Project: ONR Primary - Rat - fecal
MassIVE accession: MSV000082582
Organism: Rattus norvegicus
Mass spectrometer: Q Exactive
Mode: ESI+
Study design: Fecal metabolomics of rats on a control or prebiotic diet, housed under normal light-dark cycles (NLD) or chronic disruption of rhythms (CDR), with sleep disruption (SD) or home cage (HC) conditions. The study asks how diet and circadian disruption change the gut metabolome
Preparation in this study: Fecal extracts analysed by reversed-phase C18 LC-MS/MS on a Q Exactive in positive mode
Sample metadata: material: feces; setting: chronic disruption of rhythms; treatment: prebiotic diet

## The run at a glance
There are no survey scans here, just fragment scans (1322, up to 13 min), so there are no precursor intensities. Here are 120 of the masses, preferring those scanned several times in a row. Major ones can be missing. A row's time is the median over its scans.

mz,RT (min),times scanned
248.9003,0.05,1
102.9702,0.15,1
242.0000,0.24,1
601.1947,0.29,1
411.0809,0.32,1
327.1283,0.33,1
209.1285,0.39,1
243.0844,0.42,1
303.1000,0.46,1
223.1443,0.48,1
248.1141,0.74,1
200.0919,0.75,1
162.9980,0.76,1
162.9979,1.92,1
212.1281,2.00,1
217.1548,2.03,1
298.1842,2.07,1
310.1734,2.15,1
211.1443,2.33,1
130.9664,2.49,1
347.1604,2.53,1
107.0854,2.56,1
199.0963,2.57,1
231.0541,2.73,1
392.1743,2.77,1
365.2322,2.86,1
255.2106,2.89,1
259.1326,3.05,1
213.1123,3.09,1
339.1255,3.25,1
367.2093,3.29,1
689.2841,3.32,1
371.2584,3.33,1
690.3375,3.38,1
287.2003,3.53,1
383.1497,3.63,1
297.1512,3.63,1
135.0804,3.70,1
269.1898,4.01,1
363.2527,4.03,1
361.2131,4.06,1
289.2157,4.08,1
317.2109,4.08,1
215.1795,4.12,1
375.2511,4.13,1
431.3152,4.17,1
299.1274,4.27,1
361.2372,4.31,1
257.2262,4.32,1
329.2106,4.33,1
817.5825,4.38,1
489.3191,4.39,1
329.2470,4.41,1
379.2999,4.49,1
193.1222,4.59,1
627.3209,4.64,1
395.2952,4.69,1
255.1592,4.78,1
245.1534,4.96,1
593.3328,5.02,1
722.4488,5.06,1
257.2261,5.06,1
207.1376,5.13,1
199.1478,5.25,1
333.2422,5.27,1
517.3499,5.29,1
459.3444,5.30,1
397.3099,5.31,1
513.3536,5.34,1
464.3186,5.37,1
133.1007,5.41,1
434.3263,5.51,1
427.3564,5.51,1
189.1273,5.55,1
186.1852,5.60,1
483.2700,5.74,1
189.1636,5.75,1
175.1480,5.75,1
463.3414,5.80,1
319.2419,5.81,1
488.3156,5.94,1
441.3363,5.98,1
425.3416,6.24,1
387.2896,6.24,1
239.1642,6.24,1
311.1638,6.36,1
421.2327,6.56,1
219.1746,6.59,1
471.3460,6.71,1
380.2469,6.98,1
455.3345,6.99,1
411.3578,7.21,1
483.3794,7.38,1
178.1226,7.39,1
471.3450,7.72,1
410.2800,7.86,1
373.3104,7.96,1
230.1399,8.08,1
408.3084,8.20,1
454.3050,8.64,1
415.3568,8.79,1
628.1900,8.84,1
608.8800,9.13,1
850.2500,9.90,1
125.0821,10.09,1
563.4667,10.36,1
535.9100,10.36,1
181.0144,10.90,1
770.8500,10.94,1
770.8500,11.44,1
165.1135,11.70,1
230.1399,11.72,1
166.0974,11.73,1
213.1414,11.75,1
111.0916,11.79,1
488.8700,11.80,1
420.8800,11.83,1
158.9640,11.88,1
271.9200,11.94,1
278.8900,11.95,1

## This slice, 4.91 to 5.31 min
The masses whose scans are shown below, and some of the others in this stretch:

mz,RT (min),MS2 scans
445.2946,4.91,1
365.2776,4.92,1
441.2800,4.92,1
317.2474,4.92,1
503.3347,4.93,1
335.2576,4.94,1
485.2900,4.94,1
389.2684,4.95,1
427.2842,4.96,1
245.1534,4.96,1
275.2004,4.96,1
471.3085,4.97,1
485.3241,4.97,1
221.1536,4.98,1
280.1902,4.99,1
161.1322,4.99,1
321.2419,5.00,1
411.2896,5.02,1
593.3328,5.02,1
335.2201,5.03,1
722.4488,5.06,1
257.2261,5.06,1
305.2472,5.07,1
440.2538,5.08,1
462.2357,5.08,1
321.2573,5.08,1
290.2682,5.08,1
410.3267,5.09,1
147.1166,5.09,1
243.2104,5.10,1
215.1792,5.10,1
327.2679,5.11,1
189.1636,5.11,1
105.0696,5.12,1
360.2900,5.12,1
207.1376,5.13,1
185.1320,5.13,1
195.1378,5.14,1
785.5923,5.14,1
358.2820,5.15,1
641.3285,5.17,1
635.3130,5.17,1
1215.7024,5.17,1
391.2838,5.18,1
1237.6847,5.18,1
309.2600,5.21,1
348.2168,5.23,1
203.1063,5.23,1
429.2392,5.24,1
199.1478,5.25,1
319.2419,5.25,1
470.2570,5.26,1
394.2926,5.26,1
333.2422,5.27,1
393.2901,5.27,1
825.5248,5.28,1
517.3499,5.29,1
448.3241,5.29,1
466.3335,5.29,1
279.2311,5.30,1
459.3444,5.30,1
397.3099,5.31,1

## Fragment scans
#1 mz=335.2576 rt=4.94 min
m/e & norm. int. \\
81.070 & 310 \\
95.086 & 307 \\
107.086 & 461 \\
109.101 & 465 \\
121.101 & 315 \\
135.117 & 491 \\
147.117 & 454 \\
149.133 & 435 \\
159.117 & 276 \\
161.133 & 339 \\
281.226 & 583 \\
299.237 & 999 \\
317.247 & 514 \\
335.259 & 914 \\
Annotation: Formula C21H34O3, ion [M+H]+. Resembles 11-Keto-pregnanediol (OC(C)C1CCC2C3CCC4CC(O)CCC4(C)C3C(=O)CC12C) but not peak for peak; possibly an isomer.
Peak formulas, by exact mass:
- m/z 335.259 C21H35O3+ (precursor)
- m/z 317.247 C21H33O2+ (H2O lost)
- m/z 299.237 C21H31O+ (2 H2O lost)
- m/z 281.226 C21H29+ (3 H2O lost)
- m/z 161.133 C12H17+ (C9H18O3 lost)
- m/z 159.117 C12H15+ (C9H20O3 lost)
- m/z 149.133 C11H17+ (C10H18O3 lost)
- m/z 147.117 C11H15+ (C10H20O3 lost)
- m/z 135.117 C10H15+
- m/z 121.101 C9H13+
- m/z 109.101 C8H13+
- m/z 107.086 C8H11+
- m/z 95.086 C7H11+

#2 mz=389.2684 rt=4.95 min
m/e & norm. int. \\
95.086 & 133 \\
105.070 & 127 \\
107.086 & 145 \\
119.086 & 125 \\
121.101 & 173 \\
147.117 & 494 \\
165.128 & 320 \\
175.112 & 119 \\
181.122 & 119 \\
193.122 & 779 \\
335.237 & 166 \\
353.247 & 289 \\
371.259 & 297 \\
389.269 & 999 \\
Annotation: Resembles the [M+H-2H2O]+ spectrum of Muricholic acid (CC(CCC(=O)O)C1CCC2C3C(O)C(O)C4CC(O)CCC4(C)C3CCC12C, m/z 373.2737); the precursor differs by +O. 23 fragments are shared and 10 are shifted. That gives C24H37O4+. The scaffold is a hypothesis.
Peak formulas, by exact mass:
- m/z 389.269 C24H37O4+ (precursor)
- m/z 371.259 C24H35O3+ (H2O lost)
- m/z 353.247 C24H33O2+ (2 H2O lost)
- m/z 335.237 C24H31O+ (3 H2O lost)
- m/z 193.122 C12H17O2+ (C12H20O2 lost)
- m/z 181.122 C11H17O2+
- m/z 175.112 C12H15O+
- m/z 165.128 C11H17O+
- m/z 147.117 C11H15+
- m/z 121.101 C9H13+
- m/z 119.086 C9H11+
- m/z 107.086 C8H11+
- m/z 105.070 C8H9+
- m/z 95.086 C7H11+

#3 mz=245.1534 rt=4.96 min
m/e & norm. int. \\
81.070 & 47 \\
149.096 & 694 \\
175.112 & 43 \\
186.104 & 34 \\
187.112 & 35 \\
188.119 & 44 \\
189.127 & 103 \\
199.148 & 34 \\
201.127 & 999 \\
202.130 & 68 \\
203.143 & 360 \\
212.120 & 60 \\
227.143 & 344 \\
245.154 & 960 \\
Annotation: Ion formula C16H21O2+; adduct and structure open. Estimated probability 1.00. Likely class: Benzopyrans.
Peak formulas, by exact mass:
- m/z 245.154 C16H21O2+ (precursor)
- m/z 227.143 C16H19O+ (H2O lost)
- m/z 203.143 C14H19O+ (C2H2O lost)
- m/z 201.127 C14H17O+ (C2H4O lost)
- m/z 189.127 C13H17O+ (C3H4O lost)
- m/z 175.112 C12H15O+ (C4H6O lost)
- m/z 149.096 C10H13O+ (C6H8O lost)
- m/z 81.070 C6H9+ (C10H12O2 lost)

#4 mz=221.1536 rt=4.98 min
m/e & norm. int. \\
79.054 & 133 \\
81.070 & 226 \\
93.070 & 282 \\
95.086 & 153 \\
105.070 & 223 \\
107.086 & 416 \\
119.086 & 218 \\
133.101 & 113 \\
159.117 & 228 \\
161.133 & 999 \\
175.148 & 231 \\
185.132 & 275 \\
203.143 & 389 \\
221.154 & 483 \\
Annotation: Level 3: related to the [M+H-H2O]+ ion of Walleminone, C=C1CC(O)C(O)C(C)C(=O)CC2C1CC2(C)C, with -CH2 (-14.0157 Da). (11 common, 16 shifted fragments) That gives C14H21O2+. The formula is firmer than the structure.
Peak formulas, by exact mass:
- m/z 221.154 C14H21O2+ (precursor)
- m/z 203.143 C14H19O+ (H2O lost)
- m/z 185.132 C14H17+ (2 H2O lost)
- m/z 175.148 C13H19+ (CH2O2 lost)
- m/z 161.133 C12H17+ (C2H4O2 lost)
- m/z 159.117 C12H15+ (C2H6O2 lost)
- m/z 133.101 C10H13+ (C4H8O2 lost)
- m/z 119.086 C9H11+ (C5H10O2 lost)
- m/z 107.086 C8H11+ (C6H10O2 lost)
- m/z 105.070 C8H9+ (C6H12O2 lost)
- m/z 95.086 C7H11+ (C7H10O2 lost)
- m/z 93.070 C7H9+ (C7H12O2 lost)
- m/z 81.070 C6H9+ (C8H12O2 lost)
- m/z 79.054 C6H7+ (C8H14O2 lost)

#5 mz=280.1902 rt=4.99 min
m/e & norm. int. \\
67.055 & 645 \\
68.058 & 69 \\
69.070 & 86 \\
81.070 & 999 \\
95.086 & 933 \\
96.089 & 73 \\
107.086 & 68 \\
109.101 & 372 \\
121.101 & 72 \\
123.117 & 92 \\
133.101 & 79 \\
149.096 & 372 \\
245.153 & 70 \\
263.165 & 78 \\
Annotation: Best ion formula, uncertain: C16H26NO3+. Estimated probability 0.82.
Peak formulas, by exact mass:
- m/z 263.165 C16H23O3+ (NH3 lost)
- m/z 245.153 C16H21O2+ (H2O + NH3 lost)
- m/z 149.096 C10H13O+ (C6H13NO2 lost)
- m/z 133.101 C10H13+ (C6H13NO3 lost)
- m/z 123.117 C9H15+ (C7H11NO3 lost)
- m/z 121.101 C9H13+ (C7H13NO3 lost)
- m/z 109.101 C8H13+ (C8H13NO3 lost)
- m/z 107.086 C8H11+ (C8H15NO3 lost)
- m/z 95.086 C7H11+ (C9H15NO3 lost)
- m/z 81.070 C6H9+ (C10H17NO3 lost)
- m/z 69.070 C5H9+
- m/z 67.055 C5H7+

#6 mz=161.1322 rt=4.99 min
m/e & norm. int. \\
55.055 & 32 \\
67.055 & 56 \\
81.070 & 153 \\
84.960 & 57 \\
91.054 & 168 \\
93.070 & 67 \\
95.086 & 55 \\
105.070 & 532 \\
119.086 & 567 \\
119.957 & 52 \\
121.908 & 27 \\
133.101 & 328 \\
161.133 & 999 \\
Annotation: Ion formula C12H17+; adduct and structure open. Estimated probability 0.99.
Peak formulas, by exact mass:
- m/z 161.133 C12H17+ (precursor)
- m/z 133.101 C10H13+ (C2H4 lost)
- m/z 119.086 C9H11+ (C3H6 lost)
- m/z 105.070 C8H9+ (C4H8 lost)
- m/z 95.086 C7H11+ (C5H6 lost)
- m/z 93.070 C7H9+ (C5H8 lost)
- m/z 91.054 C7H7+ (C5H10 lost)
- m/z 81.070 C6H9+ (C6H8 lost)
- m/z 67.055 C5H7+ (C7H10 lost)
- m/z 55.055 C4H7+ (C8H10 lost)

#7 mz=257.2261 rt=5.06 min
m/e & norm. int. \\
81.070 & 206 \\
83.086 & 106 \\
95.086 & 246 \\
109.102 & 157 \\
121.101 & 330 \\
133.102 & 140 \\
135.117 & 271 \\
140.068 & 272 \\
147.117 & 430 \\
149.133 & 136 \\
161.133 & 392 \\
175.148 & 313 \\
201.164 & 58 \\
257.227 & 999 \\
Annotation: Ion formula C19H29+; adduct and structure open. Estimated probability 1.00.
Peak formulas, by exact mass:
- m/z 257.227 C19H29+ (precursor)
- m/z 201.164 C15H21+ (C4H8 lost)
- m/z 175.148 C13H19+ (C6H10 lost)
- m/z 161.133 C12H17+ (C7H12 lost)
- m/z 149.133 C11H17+ (C8H12 lost)
- m/z 147.117 C11H15+ (C8H14 lost)
- m/z 135.117 C10H15+ (C9H14 lost)
- m/z 133.102 C10H13+ (C9H16 lost)
- m/z 121.101 C9H13+ (C10H16 lost)
- m/z 109.102 C8H13+ (C11H16 lost)
- m/z 95.086 C7H11+ (C12H18 lost)
- m/z 83.086 C6H11+ (C13H18 lost)
- m/z 81.070 C6H9+ (C13H20 lost)
Chance of each structure:
- Androstane-3,17-diol, CC12CCC3C(CCC4CC(O)CCC43C)C1CCC2O as [M+H-2H2O]+: 0.08
- CC12CCCC1C1CC=C3CC(O)CCC3(C)C1CC2 as [M+H-H2O]+: 0.08
- CC12CCCC=C1CCC1C2CCC2(C)C(O)CCC12 as [M+H-H2O]+: 0.08
- none of these: 0.76

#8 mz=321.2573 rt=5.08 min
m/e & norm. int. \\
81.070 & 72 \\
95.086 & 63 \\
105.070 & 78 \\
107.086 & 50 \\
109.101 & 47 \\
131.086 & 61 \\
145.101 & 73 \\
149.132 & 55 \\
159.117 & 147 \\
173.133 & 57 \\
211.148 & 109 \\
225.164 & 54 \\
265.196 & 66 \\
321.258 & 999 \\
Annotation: Ion formula C24H33+; adduct and structure open. Another ion of the same compound would help confirm this. Estimated probability 0.96.
Peak formulas, by exact mass:
- m/z 321.258 C24H33+ (precursor)
- m/z 265.196 C20H25+ (C4H8 lost)
- m/z 225.164 C17H21+ (C7H12 lost)
- m/z 211.148 C16H19+ (C8H14 lost)
- m/z 173.133 C13H17+ (C11H16 lost)
- m/z 159.117 C12H15+ (C12H18 lost)
- m/z 149.132 C11H17+ (C13H16 lost)
- m/z 145.101 C11H13+ (C13H20 lost)
- m/z 131.086 C10H11+ (C14H22 lost)
- m/z 109.101 C8H13+
- m/z 107.086 C8H11+
- m/z 105.070 C8H9+
- m/z 95.086 C7H11+
- m/z 81.070 C6H9+

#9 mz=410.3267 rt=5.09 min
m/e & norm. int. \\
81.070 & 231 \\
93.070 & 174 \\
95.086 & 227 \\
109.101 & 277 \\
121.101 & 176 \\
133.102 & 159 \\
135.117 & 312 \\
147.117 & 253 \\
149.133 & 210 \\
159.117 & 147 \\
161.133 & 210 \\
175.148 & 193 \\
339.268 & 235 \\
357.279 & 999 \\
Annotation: Likely Deoxycholic acid, CC(CCC(=O)O)C1CCC2C3CCC4CC(O)CCC4(C)C3CC(O)C12C or a close isomer (C24H40O4, [M+NH4]+). Estimated probability 0.80. Likely class: Steroids and steroid derivatives.
Peak formulas, by exact mass:
- m/z 357.279 C24H37O2+ (2 H2O + NH3 lost)
- m/z 339.268 C24H35O+
- m/z 175.148 C13H19+
- m/z 161.133 C12H17+
- m/z 159.117 C12H15+
- m/z 149.133 C11H17+
- m/z 147.117 C11H15+
- m/z 135.117 C10H15+
- m/z 133.102 C10H13+
- m/z 121.101 C9H13+
- m/z 109.101 C8H13+
- m/z 95.086 C7H11+
- m/z 93.070 C7H9+
- m/z 81.070 C6H9+
Chance of each structure for C24H40O4 [M+NH4]+:
- Deoxycholic acid, CC(CCC(=O)O)C1CCC2C3CCC4CC(O)CCC4(C)C3CC(O)C12C: 0.20
- Hyodeoxycholic acid, CC(CCC(=O)O)C1CCC2C3CC(O)C4CC(O)CCC4(C)C3CCC12C: 0.08
- ChenoDeoxyCholic acid, CC(CCC(=O)O)C1CCC2C3C(O)CC4CC(O)CCC4(C)C3CCC12C: 0.08
- CC(CCC(=O)O)C1CCC2C3CCC4CC(O)CCC4(C)C3C(O)CC12C: 0.04
- 11beta,12beta-Dihydroxy-5beta-cholan-24-oic Acid, CC(CCC(=O)O)C1CCC2C3CCC4CCCCC4(C)C3C(O)C(O)C12C: 0.04
- none of these: 0.56

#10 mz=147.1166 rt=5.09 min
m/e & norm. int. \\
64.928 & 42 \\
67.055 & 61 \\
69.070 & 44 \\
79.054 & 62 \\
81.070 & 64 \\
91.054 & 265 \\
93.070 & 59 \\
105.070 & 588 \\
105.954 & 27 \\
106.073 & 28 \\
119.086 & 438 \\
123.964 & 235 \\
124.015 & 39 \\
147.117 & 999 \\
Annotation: Ion formula C11H15+; adduct and structure open. Estimated probability 1.00.
Peak formulas, by exact mass:
- m/z 147.117 C11H15+ (precursor)
- m/z 119.086 C9H11+ (C2H4 lost)
- m/z 105.070 C8H9+ (C3H6 lost)
- m/z 93.070 C7H9+ (C4H6 lost)
- m/z 91.054 C7H7+ (C4H8 lost)
- m/z 81.070 C6H9+ (C5H6 lost)
- m/z 79.054 C6H7+ (C5H8 lost)
- m/z 69.070 C5H9+ (C6H6 lost)
- m/z 67.055 C5H7+ (C6H8 lost)

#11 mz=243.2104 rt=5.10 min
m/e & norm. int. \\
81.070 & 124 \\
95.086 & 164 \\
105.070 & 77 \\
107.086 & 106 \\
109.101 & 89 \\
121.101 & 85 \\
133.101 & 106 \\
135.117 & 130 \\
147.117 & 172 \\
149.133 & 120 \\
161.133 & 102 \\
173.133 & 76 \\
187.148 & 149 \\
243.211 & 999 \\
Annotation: Ion formula C18H27+; adduct and structure open. Estimated probability 1.00.
Peak formulas, by exact mass:
- m/z 243.211 C18H27+ (precursor)
- m/z 187.148 C14H19+ (C4H8 lost)
- m/z 173.133 C13H17+ (C5H10 lost)
- m/z 161.133 C12H17+ (C6H10 lost)
- m/z 149.133 C11H17+ (C7H10 lost)
- m/z 147.117 C11H15+ (C7H12 lost)
- m/z 135.117 C10H15+ (C8H12 lost)
- m/z 133.101 C10H13+ (C8H14 lost)
- m/z 121.101 C9H13+ (C9H14 lost)
- m/z 109.101 C8H13+ (C10H14 lost)
- m/z 107.086 C8H11+ (C10H16 lost)
- m/z 105.070 C8H9+ (C10H18 lost)
- m/z 95.086 C7H11+ (C11H16 lost)
- m/z 81.070 C6H9+ (C12H18 lost)

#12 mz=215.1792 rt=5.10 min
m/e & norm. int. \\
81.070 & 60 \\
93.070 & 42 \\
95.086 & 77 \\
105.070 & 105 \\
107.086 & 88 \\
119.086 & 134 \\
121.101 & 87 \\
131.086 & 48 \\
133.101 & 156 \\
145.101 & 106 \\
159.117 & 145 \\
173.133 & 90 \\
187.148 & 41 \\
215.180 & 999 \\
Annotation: Ion formula C16H23+; adduct and structure open. May be an in-source fragment. Estimated probability 1.00.
Peak formulas, by exact mass:
- m/z 215.180 C16H23+ (precursor)
- m/z 187.148 C14H19+ (C2H4 lost)
- m/z 173.133 C13H17+ (C3H6 lost)
- m/z 159.117 C12H15+ (C4H8 lost)
- m/z 145.101 C11H13+ (C5H10 lost)
- m/z 133.101 C10H13+ (C6H10 lost)
- m/z 131.086 C10H11+ (C6H12 lost)
- m/z 121.101 C9H13+ (C7H10 lost)
- m/z 119.086 C9H11+ (C7H12 lost)
- m/z 107.086 C8H11+ (C8H12 lost)
- m/z 105.070 C8H9+ (C8H14 lost)
- m/z 95.086 C7H11+ (C9H12 lost)
- m/z 93.070 C7H9+ (C9H14 lost)
- m/z 81.070 C6H9+ (C10H14 lost)

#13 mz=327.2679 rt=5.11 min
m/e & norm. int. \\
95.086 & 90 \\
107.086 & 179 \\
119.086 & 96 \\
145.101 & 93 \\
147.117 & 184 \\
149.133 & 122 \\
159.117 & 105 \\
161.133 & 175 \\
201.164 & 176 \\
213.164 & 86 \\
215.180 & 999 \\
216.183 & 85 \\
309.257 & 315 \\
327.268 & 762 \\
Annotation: Ion formula C23H35O+; adduct and structure open. Estimated probability 1.00. Likely class: Steroids and steroid derivatives.
Peak formulas, by exact mass:
- m/z 327.268 C23H35O+ (precursor)
- m/z 309.257 C23H33+ (H2O lost)
- m/z 215.180 C16H23+ (C7H12O lost)
- m/z 213.164 C16H21+ (C7H14O lost)
- m/z 201.164 C15H21+ (C8H14O lost)
- m/z 161.133 C12H17+ (C11H18O lost)
- m/z 159.117 C12H15+ (C11H20O lost)
- m/z 149.133 C11H17+ (C12H18O lost)
- m/z 147.117 C11H15+ (C12H20O lost)
- m/z 145.101 C11H13+ (C12H22O lost)
- m/z 119.086 C9H11+
- m/z 107.086 C8H11+
- m/z 95.086 C7H11+
Chance of each structure for C23H34O [M+H]+:
- C=C1C=CCC23CCC4C(CCC5CC(O)CCC54C)C2CCC13: 0.07
- C#CC(C)C1CCC2C3CC=C4CC(O)CCC4(C)C3CCC12C: 0.06
- CC1CC(O)CC2CCC3=C4CCC5CCCCC5C4=CCC3C12: 0.03
- none of these: 0.84

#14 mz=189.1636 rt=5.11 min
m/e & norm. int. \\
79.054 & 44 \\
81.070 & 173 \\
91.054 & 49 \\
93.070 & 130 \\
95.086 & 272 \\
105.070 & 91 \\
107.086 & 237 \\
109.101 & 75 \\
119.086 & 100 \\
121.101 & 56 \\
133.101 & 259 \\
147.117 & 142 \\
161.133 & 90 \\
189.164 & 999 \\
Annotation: Ion formula C14H21+; adduct and structure open. Estimated probability 1.00.
Peak formulas, by exact mass:
- m/z 189.164 C14H21+ (precursor)
- m/z 161.133 C12H17+ (C2H4 lost)
- m/z 147.117 C11H15+ (C3H6 lost)
- m/z 133.101 C10H13+ (C4H8 lost)
- m/z 121.101 C9H13+ (C5H8 lost)
- m/z 119.086 C9H11+ (C5H10 lost)
- m/z 109.101 C8H13+ (C6H8 lost)
- m/z 107.086 C8H11+ (C6H10 lost)
- m/z 105.070 C8H9+ (C6H12 lost)
- m/z 95.086 C7H11+ (C7H10 lost)
- m/z 93.070 C7H9+ (C7H12 lost)
- m/z 91.054 C7H7+ (C7H14 lost)
- m/z 81.070 C6H9+ (C8H12 lost)
- m/z 79.054 C6H7+ (C8H14 lost)

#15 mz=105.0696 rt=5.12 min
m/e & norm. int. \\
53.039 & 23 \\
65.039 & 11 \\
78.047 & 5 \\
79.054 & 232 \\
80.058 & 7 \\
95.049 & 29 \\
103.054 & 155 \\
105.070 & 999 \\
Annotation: Ion formula C8H9+; adduct and structure open. Estimated probability 1.00.
Peak formulas, by exact mass:
- m/z 105.070 C8H9+ (precursor)
- m/z 79.054 C6H7+ (C2H2 lost)
- m/z 65.039 C5H5+ (C3H4 lost)
- m/z 53.039 C4H5+ (C4H4 lost)

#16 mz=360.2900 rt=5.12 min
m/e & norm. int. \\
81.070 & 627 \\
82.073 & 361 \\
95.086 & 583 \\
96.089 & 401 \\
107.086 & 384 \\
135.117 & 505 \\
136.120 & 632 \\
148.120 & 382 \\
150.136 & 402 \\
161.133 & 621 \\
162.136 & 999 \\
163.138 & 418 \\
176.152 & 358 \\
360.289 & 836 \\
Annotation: Fragments with one fitting formula: 161.133 C12H17+, 135.117 C10H15+, 107.086 C8H11+, 95.086 C7H11+, 81.070 C6H9+.

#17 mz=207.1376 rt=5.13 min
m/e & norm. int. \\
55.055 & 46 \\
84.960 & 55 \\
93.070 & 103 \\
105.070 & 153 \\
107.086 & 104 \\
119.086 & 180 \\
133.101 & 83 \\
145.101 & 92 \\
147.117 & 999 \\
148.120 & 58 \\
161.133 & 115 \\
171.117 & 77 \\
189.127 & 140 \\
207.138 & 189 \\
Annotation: Ion formula C13H19O2+; adduct and structure open. Estimated probability 1.00.
Peak formulas, by exact mass:
- m/z 207.138 C13H19O2+ (precursor)
- m/z 189.127 C13H17O+ (H2O lost)
- m/z 171.117 C13H15+ (2 H2O lost)
- m/z 161.133 C12H17+ (CH2O2 lost)
- m/z 147.117 C11H15+ (C2H4O2 lost)
- m/z 145.101 C11H13+ (C2H6O2 lost)
- m/z 133.101 C10H13+ (C3H6O2 lost)
- m/z 119.086 C9H11+ (C4H8O2 lost)
- m/z 107.086 C8H11+ (C5H8O2 lost)
- m/z 105.070 C8H9+ (C5H10O2 lost)
- m/z 93.070 C7H9+ (C6H10O2 lost)
- m/z 55.055 C4H7+ (C9H12O2 lost)

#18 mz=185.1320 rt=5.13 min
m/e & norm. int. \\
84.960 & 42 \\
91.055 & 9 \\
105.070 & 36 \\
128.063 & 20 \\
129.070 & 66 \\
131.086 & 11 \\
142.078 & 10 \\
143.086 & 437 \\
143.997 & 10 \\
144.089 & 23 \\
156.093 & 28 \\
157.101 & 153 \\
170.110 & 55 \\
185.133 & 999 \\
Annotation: Ion formula C14H17+; adduct and structure open. Estimated probability 1.00.
Peak formulas, by exact mass:
- m/z 185.133 C14H17+ (precursor)
- m/z 170.110 C13H14+•
- m/z 157.101 C12H13+ (C2H4 lost)
- m/z 143.086 C11H11+ (C3H6 lost)
- m/z 129.070 C10H9+ (C4H8 lost)
- m/z 105.070 C8H9+ (C6H8 lost)

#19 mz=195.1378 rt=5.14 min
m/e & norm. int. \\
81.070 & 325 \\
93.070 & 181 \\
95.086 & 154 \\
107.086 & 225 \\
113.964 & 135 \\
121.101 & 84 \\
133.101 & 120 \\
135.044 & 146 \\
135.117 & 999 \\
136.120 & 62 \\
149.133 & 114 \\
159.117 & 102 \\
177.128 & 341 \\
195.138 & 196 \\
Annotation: Ion formula C12H19O2+; adduct and structure open. Estimated probability 1.00.
Peak formulas, by exact mass:
- m/z 195.138 C12H19O2+ (precursor)
- m/z 177.128 C12H17O+ (H2O lost)
- m/z 159.117 C12H15+ (2 H2O lost)
- m/z 149.133 C11H17+ (CH2O2 lost)
- m/z 135.117 C10H15+ (C2H4O2 lost)
- m/z 133.101 C10H13+ (C2H6O2 lost)
- m/z 121.101 C9H13+ (C3H6O2 lost)
- m/z 107.086 C8H11+ (C4H8O2 lost)
- m/z 95.086 C7H11+ (C5H8O2 lost)
- m/z 93.070 C7H9+ (C5H10O2 lost)
- m/z 81.070 C6H9+ (C6H10O2 lost)

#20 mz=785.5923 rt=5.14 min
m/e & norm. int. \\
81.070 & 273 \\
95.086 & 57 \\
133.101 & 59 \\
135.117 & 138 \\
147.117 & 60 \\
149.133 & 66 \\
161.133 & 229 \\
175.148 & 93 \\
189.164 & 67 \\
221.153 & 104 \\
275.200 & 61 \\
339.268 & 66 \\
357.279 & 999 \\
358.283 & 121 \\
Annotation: Appears at about the same time as scan 9, and together they fit one molecule, C24H40O4, as [M+NH4]+ there and [2M+H]+ here. That would make the ion C48H81O8+.
Peak formulas, by exact mass:
- m/z 357.279 C24H37O2+
- m/z 339.268 C24H35O+
- m/z 275.200 C18H27O2+
- m/z 221.153 C14H21O2+
- m/z 189.164 C14H21+
- m/z 175.148 C13H19+
- m/z 161.133 C12H17+
- m/z 149.133 C11H17+
- m/z 147.117 C11H15+
- m/z 135.117 C10H15+
- m/z 133.101 C10H13+
- m/z 95.086 C7H11+
- m/z 81.070 C6H9+

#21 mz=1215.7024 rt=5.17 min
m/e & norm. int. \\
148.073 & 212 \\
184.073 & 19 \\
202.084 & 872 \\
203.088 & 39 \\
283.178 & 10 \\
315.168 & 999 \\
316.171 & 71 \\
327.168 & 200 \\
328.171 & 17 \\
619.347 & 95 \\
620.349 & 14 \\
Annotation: Best ion formula, uncertain: C66H96N8NaO12+. Estimated probability 0.88. Likely class: Tetrapyrroles and derivatives.
Peak formulas, by exact mass:
- m/z 148.073 C7H11NNaO+

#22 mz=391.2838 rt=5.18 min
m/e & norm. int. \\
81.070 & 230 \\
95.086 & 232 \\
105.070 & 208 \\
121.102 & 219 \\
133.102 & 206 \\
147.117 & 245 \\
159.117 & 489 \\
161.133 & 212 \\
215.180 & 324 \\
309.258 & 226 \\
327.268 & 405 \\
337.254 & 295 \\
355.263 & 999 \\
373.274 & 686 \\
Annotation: Ion formula C24H39O4+; adduct and structure open. Estimated probability 1.00. Likely class: Steroids and steroid derivatives.
Peak formulas, by exact mass:
- m/z 373.274 C24H37O3+ (H2O lost)
- m/z 355.263 C24H35O2+ (2 H2O lost)
- m/z 337.254 C24H33O+ (3 H2O lost)
- m/z 327.268 C23H35O+ (CH2O2 + H2O lost)
- m/z 309.258 C23H33+
- m/z 215.180 C16H23+ (C8H16O4 lost)
- m/z 161.133 C12H17+
- m/z 159.117 C12H15+
- m/z 147.117 C11H15+
- m/z 133.102 C10H13+
- m/z 121.102 C9H13+
- m/z 105.070 C8H9+
- m/z 95.086 C7H11+
- m/z 81.070 C6H9+

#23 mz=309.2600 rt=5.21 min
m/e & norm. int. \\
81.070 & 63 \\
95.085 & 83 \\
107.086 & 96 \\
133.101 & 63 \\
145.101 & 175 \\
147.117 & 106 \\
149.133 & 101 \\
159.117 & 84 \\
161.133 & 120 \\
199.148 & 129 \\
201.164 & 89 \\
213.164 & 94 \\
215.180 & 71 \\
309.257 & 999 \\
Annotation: Fragments with one fitting formula: 149.133 C11H17+, 107.086 C8H11+, 95.085 C7H11+, 81.070 C6H9+.

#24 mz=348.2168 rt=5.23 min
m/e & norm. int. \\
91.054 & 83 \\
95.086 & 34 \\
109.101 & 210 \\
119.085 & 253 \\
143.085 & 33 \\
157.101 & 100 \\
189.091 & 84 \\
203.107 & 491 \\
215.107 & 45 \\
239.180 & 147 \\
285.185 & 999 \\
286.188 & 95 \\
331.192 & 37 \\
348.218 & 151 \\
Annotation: Ion C20H30NO4+, likely [M+NH4]+ of C20H26O4; structure open. Estimated probability 0.98. Likely class: Prenol lipids.
Peak formulas, by exact mass:
- m/z 348.218 C20H30NO4+ (precursor)
- m/z 285.185 C19H25O2+ (CH5NO2 lost)
- m/z 239.180 C18H23+ (C2H7NO4 lost)
- m/z 215.107 C14H15O2+ (C6H15NO2 lost)
- m/z 203.107 C13H15O2+ (C7H15NO2 lost)
- m/z 189.091 C12H13O2+ (C8H17NO2 lost)
- m/z 157.101 C12H13+ (C8H17NO4 lost)
- m/z 119.085 C9H11+
- m/z 109.101 C8H13+
- m/z 91.054 C7H7+
Chance of each structure for C20H26O4 [M+NH4]+:
- CC(C(=O)O)c1ccc2c(c1)CCC1C(C)(C(=O)O)CCCC21C: 0.36
- none of these: 0.64

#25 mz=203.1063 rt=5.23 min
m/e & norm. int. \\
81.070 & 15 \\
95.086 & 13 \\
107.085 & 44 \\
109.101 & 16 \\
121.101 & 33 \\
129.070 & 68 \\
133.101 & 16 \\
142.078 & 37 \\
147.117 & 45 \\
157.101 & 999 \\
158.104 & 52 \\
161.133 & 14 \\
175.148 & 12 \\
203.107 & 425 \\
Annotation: Ion formula C13H15O2+; adduct and structure open. Estimated probability 0.99.
Peak formulas, by exact mass:
- m/z 203.107 C13H15O2+ (precursor)
- m/z 157.101 C12H13+ (CH2O2 lost)
- m/z 147.117 C11H15+ (C2O2 lost)
- m/z 129.070 C10H9+ (C3H6O2 lost)
- m/z 107.085 C8H11+ (C5H4O2 lost)

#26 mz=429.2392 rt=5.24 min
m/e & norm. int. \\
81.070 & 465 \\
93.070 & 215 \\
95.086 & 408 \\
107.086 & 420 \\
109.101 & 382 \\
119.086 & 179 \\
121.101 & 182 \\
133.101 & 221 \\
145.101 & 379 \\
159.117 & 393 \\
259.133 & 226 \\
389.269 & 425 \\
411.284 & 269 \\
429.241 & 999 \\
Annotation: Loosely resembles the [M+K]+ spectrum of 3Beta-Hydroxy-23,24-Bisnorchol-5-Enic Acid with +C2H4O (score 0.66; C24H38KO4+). Fragments with one fitting formula: 159.117 C12H15+, 145.101 C11H13+, 133.101 C10H13+, 121.101 C9H13+, 119.086 C9H11+, 109.101 C8H13+, 107.086 C8H11+, 95.086 C7H11+, 93.070 C7H9+, 81.070 C6H9+.

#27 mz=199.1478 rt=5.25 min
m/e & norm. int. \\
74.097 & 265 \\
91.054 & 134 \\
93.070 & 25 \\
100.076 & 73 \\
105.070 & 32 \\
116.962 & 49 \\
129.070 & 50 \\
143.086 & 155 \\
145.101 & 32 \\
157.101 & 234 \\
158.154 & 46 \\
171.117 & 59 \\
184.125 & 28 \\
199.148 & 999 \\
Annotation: Best ion formula, uncertain: C15H19+. Estimated probability 0.64.
Peak formulas, by exact mass:
- m/z 199.148 C15H19+ (precursor)
- m/z 184.125 C14H16+•
- m/z 171.117 C13H15+ (C2H4 lost)
- m/z 157.101 C12H13+ (C3H6 lost)
- m/z 145.101 C11H13+ (C4H6 lost)
- m/z 143.086 C11H11+ (C4H8 lost)
- m/z 129.070 C10H9+ (C5H10 lost)
- m/z 105.070 C8H9+ (C7H10 lost)
- m/z 93.070 C7H9+ (C8H10 lost)
- m/z 91.054 C7H7+ (C8H12 lost)

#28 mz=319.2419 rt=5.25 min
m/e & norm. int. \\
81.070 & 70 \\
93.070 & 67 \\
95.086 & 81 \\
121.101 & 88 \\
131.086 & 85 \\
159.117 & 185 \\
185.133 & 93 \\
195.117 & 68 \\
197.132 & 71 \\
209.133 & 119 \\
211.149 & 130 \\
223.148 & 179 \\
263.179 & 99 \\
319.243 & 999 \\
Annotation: Best ion formula, uncertain: C24H31+. Estimated probability 0.77.
Peak formulas, by exact mass:
- m/z 319.243 C24H31+ (precursor)
- m/z 263.179 C20H23+ (C4H8 lost)
- m/z 223.148 C17H19+ (C7H12 lost)
- m/z 211.149 C16H19+ (C8H12 lost)
- m/z 209.133 C16H17+ (C8H14 lost)
- m/z 197.132 C15H17+ (C9H14 lost)
- m/z 195.117 C15H15+ (C9H16 lost)
- m/z 185.133 C14H17+ (C10H14 lost)
- m/z 159.117 C12H15+ (C12H16 lost)
- m/z 131.086 C10H11+ (C14H20 lost)
- m/z 121.101 C9H13+ (C15H18 lost)
- m/z 95.086 C7H11+
- m/z 93.070 C7H9+
- m/z 81.070 C6H9+

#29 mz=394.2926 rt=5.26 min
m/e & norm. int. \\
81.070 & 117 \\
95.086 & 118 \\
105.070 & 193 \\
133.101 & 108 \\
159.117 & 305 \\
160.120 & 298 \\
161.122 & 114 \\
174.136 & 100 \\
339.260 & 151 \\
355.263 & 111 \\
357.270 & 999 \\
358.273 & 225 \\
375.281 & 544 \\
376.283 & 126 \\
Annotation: Fragments with one fitting formula: 159.117 C12H15+, 133.101 C10H13+, 105.070 C8H9+, 95.086 C7H11+, 81.070 C6H9+.

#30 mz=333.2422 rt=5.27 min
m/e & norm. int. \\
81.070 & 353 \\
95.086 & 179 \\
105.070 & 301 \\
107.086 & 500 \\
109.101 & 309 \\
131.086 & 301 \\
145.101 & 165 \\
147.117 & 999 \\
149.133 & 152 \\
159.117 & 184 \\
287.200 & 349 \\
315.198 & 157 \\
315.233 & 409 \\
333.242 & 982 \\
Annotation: Ion C21H33O3+, likely [M+H]+ of C21H32O3; structure open. Estimated probability 0.83. Likely class: Steroids and steroid derivatives.
Peak formulas, by exact mass:
- m/z 333.242 C21H33O3+ (precursor)
- m/z 315.233 C21H31O2+ (H2O lost)
- m/z 287.200 C19H27O2+ (C2H6O lost)
- m/z 159.117 C12H15+ (C9H18O3 lost)
- m/z 149.133 C11H17+ (C10H16O3 lost)
- m/z 147.117 C11H15+ (C10H18O3 lost)
- m/z 145.101 C11H13+ (C10H20O3 lost)
- m/z 131.086 C10H11+
- m/z 109.101 C8H13+
- m/z 107.086 C8H11+
- m/z 105.070 C8H9+
- m/z 95.086 C7H11+
- m/z 81.070 C6H9+

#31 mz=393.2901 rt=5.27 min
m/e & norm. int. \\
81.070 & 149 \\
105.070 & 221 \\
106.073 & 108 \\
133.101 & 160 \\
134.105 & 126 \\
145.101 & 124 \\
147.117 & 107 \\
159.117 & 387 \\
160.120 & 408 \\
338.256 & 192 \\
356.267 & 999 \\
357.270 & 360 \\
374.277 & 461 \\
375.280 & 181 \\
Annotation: Fragments with one fitting formula: 159.117 C12H15+, 147.117 C11H15+, 145.101 C11H13+, 133.101 C10H13+, 105.070 C8H9+, 81.070 C6H9+.

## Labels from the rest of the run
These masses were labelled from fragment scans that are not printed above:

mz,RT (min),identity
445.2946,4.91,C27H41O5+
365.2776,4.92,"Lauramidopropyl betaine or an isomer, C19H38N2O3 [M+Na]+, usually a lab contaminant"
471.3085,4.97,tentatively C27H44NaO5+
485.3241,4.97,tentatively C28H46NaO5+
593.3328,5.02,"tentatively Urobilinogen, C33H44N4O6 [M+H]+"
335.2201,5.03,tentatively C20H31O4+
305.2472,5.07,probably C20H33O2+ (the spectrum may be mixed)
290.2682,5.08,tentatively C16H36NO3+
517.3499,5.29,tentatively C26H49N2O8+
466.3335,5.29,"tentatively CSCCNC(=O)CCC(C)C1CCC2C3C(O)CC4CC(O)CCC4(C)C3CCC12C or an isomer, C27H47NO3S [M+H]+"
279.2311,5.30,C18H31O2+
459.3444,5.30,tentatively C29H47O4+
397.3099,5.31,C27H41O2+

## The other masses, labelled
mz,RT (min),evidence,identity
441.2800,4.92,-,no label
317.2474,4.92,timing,probably [M+H-H2O]+ of the molecule that gives 335.2576 (tentatively 11-Keto-pregnanediol or an isomer)
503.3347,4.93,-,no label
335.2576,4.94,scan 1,"tentatively 11-Keto-pregnanediol or an isomer, C21H34O3 [M+H]+"
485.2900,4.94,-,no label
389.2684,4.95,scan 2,C24H37O4+
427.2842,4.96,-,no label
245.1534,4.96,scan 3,C16H21O2+
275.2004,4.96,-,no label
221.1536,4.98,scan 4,C14H21O2+
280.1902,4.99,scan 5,tentatively C16H26NO3+
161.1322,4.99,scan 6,C12H17+
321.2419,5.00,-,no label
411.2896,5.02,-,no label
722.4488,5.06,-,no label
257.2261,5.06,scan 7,C19H29+
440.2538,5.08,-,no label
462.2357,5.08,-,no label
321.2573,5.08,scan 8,probably C24H33+
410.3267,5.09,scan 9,"likely Deoxycholic acid or an isomer, C24H40O4 [M+NH4]+"
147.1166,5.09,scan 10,C11H15+
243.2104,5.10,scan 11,C18H27+
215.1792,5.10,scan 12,C16H23+
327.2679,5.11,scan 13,C23H35O+
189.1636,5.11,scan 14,C14H21+
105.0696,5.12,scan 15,C8H9+
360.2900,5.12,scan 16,no label
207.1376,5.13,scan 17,C13H19O2+
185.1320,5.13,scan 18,C14H17+
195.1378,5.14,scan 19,C12H19O2+
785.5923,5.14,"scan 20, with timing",probably [2M+H]+ of the molecule that gives 410.3267 (likely Deoxycholic acid or an isomer)
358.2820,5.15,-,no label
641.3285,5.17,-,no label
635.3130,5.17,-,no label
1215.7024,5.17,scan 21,tentatively C66H96N8NaO12+
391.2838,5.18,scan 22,C24H39O4+
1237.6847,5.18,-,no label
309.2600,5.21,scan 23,no label
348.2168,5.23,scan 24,probably C20H26O4 [M+NH4]+
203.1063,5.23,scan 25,C13H15O2+
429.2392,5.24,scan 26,no label
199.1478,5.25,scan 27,tentatively C15H19+
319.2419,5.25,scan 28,tentatively C24H31+
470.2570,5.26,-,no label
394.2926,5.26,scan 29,no label
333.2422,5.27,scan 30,probably C21H32O3 [M+H]+
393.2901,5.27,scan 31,no label
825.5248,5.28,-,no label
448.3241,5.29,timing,probably [M+H-H2O]+ of the molecule that gives 466.3335 (C27H47NO3S)

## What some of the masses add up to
- At 4.94 min, 2 masses probably come from one molecule, tentatively 11-Keto-pregnanediol or an isomer (C21H34O3): 335.2576 [M+H]+ and 317.2474 [M+H-H2O]+.
- At 5.09 min, 2 masses probably come from one molecule, likely Deoxycholic acid or an isomer (C24H40O4): 410.3267 [M+NH4]+ and 785.5923 [2M+H]+.
- At 5.29 min, 2 masses probably come from one molecule, tentatively CSCCNC(=O)CCC(C)C1CCC2C3C(O)CC4CC(O)CCC4(C)C3CCC12C or an isomer (C27H47NO3S): 466.3335 [M+H]+ and 448.3241 [M+H-H2O]+.